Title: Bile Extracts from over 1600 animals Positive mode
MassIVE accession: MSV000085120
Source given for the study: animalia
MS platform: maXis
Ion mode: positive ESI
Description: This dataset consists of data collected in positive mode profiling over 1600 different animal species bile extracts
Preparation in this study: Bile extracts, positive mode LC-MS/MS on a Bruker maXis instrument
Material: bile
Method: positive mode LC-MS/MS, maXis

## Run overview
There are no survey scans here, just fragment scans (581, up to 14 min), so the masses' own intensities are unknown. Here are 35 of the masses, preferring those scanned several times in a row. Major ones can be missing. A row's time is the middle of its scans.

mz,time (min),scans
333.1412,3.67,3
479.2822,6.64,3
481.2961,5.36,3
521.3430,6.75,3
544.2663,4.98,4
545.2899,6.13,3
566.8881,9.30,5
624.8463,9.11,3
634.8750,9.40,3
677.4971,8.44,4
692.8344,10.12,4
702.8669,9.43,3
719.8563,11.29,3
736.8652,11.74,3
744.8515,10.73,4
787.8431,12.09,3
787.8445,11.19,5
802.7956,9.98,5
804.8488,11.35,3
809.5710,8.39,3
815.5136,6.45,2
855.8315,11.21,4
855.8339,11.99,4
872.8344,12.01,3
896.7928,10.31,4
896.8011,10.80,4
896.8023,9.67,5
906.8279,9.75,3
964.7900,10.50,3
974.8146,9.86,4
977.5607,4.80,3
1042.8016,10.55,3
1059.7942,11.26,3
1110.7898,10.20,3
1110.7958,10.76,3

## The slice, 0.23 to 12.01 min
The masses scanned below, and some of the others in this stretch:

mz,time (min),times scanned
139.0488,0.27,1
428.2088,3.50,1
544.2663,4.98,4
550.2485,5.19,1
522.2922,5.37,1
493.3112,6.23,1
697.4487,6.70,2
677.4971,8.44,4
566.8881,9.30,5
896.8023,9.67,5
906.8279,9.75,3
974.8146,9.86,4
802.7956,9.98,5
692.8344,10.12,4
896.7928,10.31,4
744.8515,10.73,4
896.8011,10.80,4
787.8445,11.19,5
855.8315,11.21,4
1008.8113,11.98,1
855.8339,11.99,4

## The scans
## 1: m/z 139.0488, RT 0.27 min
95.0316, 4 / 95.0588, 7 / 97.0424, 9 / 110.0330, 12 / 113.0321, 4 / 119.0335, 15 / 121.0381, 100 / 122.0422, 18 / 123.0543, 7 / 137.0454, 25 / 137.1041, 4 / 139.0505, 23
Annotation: Best ion formula, uncertain: C6H7N2O2+. This spectrum alone may not be enough to confirm it. Confidence 0.54.
Peak assignments: 121.0381 = C6H5N2O+ loss of H2O | 95.0588 = C5H7N2+ loss of CO2
Structure candidates for C6H6N2O2 [M+H]+, most likely first: 0.22 Urocanic acid, O=C(O)C=Cc1cnc[nH]1 | 0.78 something else

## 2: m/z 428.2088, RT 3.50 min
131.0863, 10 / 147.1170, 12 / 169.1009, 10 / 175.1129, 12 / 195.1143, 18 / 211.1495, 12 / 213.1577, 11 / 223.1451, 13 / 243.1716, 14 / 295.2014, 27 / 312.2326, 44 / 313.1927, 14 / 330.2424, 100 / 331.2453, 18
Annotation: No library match. No confident formula. Low-mass fragments fit 169.1009 C13H13+, 147.1170 C11H15+.

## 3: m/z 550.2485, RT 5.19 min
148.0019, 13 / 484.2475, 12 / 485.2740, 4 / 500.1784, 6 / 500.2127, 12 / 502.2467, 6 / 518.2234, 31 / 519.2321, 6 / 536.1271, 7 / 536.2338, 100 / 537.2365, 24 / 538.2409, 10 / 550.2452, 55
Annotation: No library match. Tentative formulas, best first: C29H41KN3O3S+, score 0.48. Neutral losses: CH4O to 518.2234.

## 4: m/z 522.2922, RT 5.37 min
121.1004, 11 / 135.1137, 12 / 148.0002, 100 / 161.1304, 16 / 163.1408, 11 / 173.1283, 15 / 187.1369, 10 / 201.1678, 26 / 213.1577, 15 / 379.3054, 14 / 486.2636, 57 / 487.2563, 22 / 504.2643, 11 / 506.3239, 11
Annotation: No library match. No confident formula. Neutral losses: H2O + NH3 to 487.2563. Low-mass fragments fit 121.1004 C9H13+.

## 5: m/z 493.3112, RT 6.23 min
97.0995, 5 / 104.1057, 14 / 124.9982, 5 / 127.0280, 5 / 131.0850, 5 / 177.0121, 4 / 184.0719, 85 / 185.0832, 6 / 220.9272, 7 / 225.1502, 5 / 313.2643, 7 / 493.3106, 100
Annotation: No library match. No confident formula. Low-mass fragments fit 131.0850 C10H11+, 104.1057 C5H14NO+, 97.0995 C7H13+.

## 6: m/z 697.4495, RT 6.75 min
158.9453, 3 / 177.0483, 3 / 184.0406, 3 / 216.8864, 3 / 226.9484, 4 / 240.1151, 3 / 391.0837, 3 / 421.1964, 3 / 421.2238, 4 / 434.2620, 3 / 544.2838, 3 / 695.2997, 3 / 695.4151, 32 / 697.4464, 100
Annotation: Best ion formula, uncertain: C36H66NaO11+. Another ion of the same compound would help confirm this.

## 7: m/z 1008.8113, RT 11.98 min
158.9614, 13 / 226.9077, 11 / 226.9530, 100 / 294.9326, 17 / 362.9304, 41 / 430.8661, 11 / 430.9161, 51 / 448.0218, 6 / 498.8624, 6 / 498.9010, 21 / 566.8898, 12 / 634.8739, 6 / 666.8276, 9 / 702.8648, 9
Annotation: Best ion formula, uncertain: C61H111NNaO8+. Another ion of the same compound would help confirm this. Some main peaks are unassigned, so the spectrum may be mixed.

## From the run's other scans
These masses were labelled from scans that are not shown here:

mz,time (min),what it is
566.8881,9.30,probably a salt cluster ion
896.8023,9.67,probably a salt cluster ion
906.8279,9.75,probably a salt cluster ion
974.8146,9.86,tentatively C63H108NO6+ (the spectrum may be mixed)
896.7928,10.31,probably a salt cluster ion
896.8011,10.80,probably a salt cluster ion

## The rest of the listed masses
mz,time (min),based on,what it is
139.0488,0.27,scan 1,tentatively C6H7N2O2+
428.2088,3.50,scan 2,unassigned
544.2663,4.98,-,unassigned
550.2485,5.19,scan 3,unassigned
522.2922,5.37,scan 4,unassigned
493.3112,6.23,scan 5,unassigned
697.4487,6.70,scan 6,tentatively C36H66NaO11+
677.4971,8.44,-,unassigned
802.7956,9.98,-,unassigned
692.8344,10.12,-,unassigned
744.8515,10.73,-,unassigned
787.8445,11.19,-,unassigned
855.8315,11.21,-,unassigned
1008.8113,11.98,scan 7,tentatively C61H111NNaO8+ (the spectrum may be mixed)
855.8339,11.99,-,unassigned